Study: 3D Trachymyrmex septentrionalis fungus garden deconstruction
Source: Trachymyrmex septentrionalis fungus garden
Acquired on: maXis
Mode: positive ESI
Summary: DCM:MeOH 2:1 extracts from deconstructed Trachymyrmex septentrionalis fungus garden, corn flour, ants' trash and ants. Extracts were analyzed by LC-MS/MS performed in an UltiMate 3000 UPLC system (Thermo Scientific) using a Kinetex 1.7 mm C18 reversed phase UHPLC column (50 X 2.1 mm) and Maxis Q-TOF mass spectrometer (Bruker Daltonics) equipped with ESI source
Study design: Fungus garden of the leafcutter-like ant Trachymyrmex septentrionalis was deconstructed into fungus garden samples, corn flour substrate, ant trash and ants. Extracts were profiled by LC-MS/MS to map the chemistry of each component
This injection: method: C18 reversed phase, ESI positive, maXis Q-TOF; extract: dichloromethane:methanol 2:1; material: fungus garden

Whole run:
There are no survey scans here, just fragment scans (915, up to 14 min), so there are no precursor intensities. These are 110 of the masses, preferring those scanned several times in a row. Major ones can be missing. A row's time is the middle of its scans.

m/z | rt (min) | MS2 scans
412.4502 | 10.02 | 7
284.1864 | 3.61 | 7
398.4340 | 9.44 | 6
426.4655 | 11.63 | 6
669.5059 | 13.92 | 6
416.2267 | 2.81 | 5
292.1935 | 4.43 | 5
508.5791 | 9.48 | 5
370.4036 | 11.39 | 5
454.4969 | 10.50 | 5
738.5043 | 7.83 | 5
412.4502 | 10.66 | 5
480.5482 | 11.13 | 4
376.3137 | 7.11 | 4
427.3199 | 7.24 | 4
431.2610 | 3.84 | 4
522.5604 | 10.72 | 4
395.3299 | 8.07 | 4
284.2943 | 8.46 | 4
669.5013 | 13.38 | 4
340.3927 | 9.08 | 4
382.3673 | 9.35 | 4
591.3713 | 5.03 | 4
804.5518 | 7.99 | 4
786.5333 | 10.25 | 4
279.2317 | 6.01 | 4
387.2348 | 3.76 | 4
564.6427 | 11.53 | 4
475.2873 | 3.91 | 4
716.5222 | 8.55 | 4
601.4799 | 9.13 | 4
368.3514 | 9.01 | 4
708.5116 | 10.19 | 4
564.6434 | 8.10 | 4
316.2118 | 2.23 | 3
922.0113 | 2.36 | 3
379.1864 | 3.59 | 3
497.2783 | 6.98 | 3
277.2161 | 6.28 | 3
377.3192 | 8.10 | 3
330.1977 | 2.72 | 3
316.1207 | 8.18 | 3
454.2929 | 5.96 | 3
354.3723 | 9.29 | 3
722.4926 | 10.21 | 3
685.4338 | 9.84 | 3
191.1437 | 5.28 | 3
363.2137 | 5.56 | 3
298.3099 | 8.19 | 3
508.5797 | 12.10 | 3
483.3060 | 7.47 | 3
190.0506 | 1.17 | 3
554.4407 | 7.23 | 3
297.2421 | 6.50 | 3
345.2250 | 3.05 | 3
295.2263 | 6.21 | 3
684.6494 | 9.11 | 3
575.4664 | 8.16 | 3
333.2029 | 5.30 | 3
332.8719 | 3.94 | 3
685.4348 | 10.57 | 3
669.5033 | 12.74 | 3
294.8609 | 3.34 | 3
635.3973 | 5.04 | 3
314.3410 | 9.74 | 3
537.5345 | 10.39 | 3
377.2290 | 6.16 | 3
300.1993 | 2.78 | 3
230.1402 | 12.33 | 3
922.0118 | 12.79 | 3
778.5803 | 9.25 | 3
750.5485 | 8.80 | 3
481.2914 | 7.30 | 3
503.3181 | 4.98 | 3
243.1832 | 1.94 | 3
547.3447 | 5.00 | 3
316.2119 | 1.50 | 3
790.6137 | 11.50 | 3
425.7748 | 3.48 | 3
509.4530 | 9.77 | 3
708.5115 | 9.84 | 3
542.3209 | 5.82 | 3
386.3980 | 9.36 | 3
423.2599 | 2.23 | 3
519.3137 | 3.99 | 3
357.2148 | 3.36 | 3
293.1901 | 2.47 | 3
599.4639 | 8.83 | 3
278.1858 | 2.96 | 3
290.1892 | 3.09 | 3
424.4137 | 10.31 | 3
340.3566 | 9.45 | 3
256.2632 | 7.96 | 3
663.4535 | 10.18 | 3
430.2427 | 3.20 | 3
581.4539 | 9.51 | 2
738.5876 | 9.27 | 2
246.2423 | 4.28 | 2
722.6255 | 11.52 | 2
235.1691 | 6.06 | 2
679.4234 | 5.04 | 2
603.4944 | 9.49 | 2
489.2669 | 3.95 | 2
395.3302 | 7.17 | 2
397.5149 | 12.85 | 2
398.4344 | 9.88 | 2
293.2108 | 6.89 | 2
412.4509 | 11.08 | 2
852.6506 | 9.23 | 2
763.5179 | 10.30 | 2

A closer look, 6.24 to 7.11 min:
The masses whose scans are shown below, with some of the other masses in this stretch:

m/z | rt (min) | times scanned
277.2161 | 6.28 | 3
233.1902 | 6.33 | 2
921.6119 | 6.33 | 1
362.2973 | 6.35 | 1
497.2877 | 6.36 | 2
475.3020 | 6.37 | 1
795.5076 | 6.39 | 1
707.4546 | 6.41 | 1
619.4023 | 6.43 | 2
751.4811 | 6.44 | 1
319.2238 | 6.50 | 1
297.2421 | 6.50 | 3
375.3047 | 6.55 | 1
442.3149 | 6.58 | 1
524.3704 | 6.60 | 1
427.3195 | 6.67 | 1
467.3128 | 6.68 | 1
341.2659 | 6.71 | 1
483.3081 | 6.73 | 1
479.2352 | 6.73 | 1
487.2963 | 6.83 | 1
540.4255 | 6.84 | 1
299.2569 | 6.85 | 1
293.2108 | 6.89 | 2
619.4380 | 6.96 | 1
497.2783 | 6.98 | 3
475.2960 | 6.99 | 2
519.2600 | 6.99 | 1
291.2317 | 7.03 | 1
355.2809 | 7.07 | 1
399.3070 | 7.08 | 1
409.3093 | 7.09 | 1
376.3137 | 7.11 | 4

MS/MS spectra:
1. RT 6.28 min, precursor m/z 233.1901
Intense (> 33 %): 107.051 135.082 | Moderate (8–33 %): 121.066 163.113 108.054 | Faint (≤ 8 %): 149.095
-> Ion formula probably C16H25O+. The call may need more than this one scan. Some main peaks are unassigned, so the spectrum may be mixed.

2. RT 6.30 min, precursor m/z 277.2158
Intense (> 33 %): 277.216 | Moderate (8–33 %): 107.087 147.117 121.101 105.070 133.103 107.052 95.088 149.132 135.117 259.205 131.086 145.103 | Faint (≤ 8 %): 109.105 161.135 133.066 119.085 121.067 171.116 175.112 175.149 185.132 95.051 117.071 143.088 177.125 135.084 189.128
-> The ion is C18H29O2+.

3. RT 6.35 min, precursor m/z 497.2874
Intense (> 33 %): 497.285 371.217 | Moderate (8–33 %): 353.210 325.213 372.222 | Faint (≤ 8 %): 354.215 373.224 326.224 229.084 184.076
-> Ion formula probably C28H42NaO6+. Another ion of the same compound would help confirm this.

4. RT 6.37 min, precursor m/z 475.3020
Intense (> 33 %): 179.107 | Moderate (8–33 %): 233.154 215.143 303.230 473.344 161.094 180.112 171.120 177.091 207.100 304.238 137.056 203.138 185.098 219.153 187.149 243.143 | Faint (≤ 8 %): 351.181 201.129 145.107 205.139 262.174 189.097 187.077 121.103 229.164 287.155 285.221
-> Ion formula probably C28H43O6+. This scan alone may not settle the call.

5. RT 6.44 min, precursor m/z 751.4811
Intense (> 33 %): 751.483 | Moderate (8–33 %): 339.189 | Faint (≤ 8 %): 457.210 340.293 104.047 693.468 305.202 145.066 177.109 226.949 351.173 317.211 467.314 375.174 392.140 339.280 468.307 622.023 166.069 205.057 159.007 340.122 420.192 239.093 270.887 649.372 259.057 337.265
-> Ion formula probably C36H72NaO14+. This scan alone may not settle the call.

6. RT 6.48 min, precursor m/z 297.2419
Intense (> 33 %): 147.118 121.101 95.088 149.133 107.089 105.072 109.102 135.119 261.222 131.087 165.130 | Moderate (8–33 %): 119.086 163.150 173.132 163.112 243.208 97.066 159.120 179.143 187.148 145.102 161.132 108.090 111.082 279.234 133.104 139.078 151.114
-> The ion is C18H33O3+. Some main peaks are unassigned, so the spectrum may be mixed.

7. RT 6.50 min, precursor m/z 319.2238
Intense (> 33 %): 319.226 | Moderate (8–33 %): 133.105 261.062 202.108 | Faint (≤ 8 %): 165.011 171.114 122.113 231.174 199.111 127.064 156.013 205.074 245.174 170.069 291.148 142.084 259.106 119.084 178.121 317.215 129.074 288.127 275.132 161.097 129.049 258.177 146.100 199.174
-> The ion is C18H32NaO3+. Another ion of the same compound would help confirm this.

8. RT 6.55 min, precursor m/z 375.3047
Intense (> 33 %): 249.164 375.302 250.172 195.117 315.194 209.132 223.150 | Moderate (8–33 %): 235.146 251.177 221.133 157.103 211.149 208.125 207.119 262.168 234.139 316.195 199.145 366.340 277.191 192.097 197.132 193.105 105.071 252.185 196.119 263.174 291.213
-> Tentative formulas, best first: C28H39+ 0.67. If C28H39+: peaks explained: 249.164 C19H21+, 221.133 C17H17+, 209.132 C16H17+, 195.117 C15H15+.

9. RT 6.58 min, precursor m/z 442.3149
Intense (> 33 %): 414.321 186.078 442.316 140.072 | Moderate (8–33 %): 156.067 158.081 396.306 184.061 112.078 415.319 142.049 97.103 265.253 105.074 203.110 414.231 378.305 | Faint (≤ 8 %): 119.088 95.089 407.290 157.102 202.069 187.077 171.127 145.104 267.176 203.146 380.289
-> Ion formula probably C24H44NO6+. This scan alone may not settle the call.

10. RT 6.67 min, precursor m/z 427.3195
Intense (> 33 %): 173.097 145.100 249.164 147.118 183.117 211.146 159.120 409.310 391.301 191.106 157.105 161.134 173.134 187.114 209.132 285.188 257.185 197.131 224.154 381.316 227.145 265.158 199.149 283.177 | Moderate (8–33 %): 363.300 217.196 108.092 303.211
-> Ion formula probably C28H43O3+.

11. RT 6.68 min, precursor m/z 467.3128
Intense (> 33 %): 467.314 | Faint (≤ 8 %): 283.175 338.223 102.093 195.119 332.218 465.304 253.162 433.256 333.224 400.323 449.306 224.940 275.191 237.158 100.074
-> Ion formula probably C28H44NaO4+. Another ion of the same compound would help confirm this.

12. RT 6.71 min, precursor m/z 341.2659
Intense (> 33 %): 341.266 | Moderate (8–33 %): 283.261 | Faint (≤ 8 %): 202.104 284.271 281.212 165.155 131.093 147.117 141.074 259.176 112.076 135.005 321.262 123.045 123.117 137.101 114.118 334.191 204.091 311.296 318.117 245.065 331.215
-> Precursor loses HF to 321.262. By mass alone: 123.117 C9H15+, 123.045 C7H7O2+.

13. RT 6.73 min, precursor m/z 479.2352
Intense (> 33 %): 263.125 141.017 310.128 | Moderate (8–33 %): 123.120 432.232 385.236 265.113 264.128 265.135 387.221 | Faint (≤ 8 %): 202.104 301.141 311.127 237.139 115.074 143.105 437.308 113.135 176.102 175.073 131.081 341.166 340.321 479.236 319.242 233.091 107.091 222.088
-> Ion formula probably C22H36N2NaO8+.

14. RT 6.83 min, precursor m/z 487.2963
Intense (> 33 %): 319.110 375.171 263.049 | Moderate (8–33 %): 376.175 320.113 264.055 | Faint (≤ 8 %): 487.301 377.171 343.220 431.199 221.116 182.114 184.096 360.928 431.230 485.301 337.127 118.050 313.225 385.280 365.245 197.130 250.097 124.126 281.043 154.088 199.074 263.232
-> Tentatively CC(C)(C)c1cc2c(c(C(C)(C)C)c1)OP(=O)(O)Oc1c(cc(C(C)(C)C)cc1C(C)(C)C)C2 (C29H43O4P, [M+H]+). This scan alone may not settle the call.
Candidates for C29H43O4P [M+H]+, with the chance of each:
CC(C)(C)c1cc2c(c(C(C)(C)C)c1)OP(=O)(O)Oc1c(cc(C(C)(C)C)cc1C(C)(C)C)C2: 0.53
other: 0.47

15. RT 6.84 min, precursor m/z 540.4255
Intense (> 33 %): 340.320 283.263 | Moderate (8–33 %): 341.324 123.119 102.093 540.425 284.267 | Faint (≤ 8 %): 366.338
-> Peaks explained: 366.338 C23H44NO2+, 340.320 C21H42NO2+, 283.263 C18H35O2+, 102.093 C5H12NO+. C31H58NO6+; most likely C31H57NO6 as [M+H]+. No structure assigned. Class: Fatty Acyls.
Candidates for C31H57NO6 [M+H]+, with the chance of each:
CCCCCCCCCCCCCCCC(=O)OCCN1C(C)(C)CC(OC(=O)CCC(=O)O)CC1(C)C (in silico): 0.23
other: 0.77

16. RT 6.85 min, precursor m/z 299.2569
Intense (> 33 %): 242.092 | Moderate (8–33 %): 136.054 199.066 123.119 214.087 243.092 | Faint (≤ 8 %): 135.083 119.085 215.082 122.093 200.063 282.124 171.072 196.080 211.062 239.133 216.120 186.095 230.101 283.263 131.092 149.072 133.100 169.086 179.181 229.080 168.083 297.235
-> Ion formula probably C18H35O3+. This scan alone may not settle the call. Some main peaks are unassigned, so the spectrum may be mixed.

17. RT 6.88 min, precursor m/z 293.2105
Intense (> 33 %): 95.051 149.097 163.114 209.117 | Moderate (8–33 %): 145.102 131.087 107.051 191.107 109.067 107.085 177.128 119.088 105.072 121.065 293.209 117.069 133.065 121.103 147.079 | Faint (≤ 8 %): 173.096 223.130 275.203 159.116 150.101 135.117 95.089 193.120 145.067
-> By mass alone: 145.102 C11H13+, 135.117 C10H15+, 107.085 C8H11+.

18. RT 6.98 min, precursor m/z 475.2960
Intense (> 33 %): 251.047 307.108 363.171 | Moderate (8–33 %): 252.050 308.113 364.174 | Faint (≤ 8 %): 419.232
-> C28H44O4P+; most likely C28H43O4P as [M+H]+. No structure assigned. Class: Organic phosphoric acids and derivatives.

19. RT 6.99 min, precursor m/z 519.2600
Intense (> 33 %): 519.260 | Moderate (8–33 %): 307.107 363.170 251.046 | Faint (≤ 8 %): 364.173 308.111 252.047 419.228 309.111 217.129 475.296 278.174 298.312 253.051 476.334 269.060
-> Appears at about the same time as scan 18, and the two masses fit one molecule, C28H43O4P, as [M+H]+ there and [M+2Na-H]+ here. Going by this scan only: Ion formula probably C24H40N4NaO5S+. Another ion of the same compound would help confirm this.

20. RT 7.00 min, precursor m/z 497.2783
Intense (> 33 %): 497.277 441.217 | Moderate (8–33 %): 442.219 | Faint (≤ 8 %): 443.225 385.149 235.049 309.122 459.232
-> Elutes with scan 18, and together they fit one molecule, C28H43O4P, as [M+H]+ there and [M+Na]+ here. Without that clue: Tentatively Cc1c(C)c(S(=O)(=O)NC(N)=NCCCC(N)C(=O)OC(C)(C)C)c(C)c2c1OC(C)(C)CC2 (C24H40N4O5S, [M+H]+). This scan alone may not settle the call.
Candidates for C24H40N4O5S [M+H]+, with the chance of each:
Cc1c(C)c(S(=O)(=O)NC(N)=NCCCC(N)C(=O)OC(C)(C)C)c(C)c2c1OC(C)(C)CC2: 0.54
other: 0.46

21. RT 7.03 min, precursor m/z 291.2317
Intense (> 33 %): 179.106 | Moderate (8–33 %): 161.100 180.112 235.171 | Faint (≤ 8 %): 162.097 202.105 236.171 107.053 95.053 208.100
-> Assigned ions: 235.171 C15H23O2+, 179.106 C11H15O2+. Ion formula probably C19H31O2+.
Candidates for C19H30O2 [M+H]+, with the chance of each:
octyl 4-butylbenzoate, CCCCCCCCOC(=O)c1ccc(CCCC)cc1: 0.12
octyl 4-tert-butylbenzoate, CCCCCCCCOC(=O)c1ccc(C(C)(C)C)cc1: 0.08
CCCCCCC(C)OC(=O)c1ccc(CCCC)cc1 (in silico): 0.03
2-ethylhexyl 4-butylbenzoate, CCCCc1ccc(C(=O)OCC(CC)CCCC)cc1: 0.03
other: 0.74

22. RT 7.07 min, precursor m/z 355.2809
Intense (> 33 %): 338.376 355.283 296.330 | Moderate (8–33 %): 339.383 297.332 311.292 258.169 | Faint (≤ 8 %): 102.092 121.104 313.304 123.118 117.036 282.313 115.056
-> Precursor loses CO2 to 311.292. By mass alone: 102.092 C5H12NO+.

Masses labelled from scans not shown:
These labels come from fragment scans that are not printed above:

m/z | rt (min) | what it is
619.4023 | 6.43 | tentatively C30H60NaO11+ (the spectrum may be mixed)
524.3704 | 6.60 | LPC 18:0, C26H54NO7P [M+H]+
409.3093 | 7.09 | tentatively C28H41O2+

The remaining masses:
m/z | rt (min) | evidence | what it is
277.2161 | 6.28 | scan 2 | probably C18H29O2+
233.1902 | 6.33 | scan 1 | tentatively C16H25O+ (the spectrum may be mixed)
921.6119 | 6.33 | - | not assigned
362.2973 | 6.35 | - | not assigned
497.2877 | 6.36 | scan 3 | tentatively C28H42NaO6+
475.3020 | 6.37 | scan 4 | tentatively C28H43O6+
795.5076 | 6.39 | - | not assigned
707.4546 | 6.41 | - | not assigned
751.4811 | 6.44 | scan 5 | tentatively C36H72NaO14+
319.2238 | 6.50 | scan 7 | probably C18H32NaO3+
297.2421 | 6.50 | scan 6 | probably C18H33O3+ (the spectrum may be mixed)
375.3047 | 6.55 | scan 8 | not assigned
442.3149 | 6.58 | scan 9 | tentatively C24H44NO6+
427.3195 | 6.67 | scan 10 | tentatively C28H43O3+
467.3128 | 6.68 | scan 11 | tentatively C28H44NaO4+
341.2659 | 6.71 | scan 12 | not assigned
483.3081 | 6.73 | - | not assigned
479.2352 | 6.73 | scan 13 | tentatively C22H36N2NaO8+
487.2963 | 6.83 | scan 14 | tentatively CC(C)(C)c1cc2c(c(C(C)(C)C)c1)OP(=O)(O)Oc1c(cc(C(C)(C)C)cc1C(C)(C)C)C2, C29H43O4P [M+H]+, usually a lab contaminant
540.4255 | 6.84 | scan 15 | probably C31H57NO6 [M+H]+
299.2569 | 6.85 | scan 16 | tentatively C18H35O3+ (the spectrum may be mixed)
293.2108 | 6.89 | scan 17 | not assigned
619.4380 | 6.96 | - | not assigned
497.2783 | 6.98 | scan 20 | tentatively Cc1c(C)c(S(=O)(=O)NC(N)=NCCCC(N)C(=O)OC(C)(C)C)c(C)c2c1OC(C)(C)CC2, C24H40N4O5S [M+H]+
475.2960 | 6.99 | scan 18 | probably C28H43O4P [M+H]+
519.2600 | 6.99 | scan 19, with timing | probably [M+Na]+ of the molecule that gives 497.2783 (C24H40N4O5S)
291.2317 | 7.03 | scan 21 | tentatively C19H31O2+
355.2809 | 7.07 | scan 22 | not assigned
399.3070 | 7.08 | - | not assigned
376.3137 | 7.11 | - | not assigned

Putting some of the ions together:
- At 6.98 min, 2 masses probably come from one molecule, tentatively Cc1c(C)c(S(=O)(=O)NC(N)=NCCCC(N)C(=O)OC(C)(C)C)c(C)c2c1OC(C)(C)CC2 (C24H40N4O5S): 497.2783 [M+H]+ and 519.2600 [M+Na]+.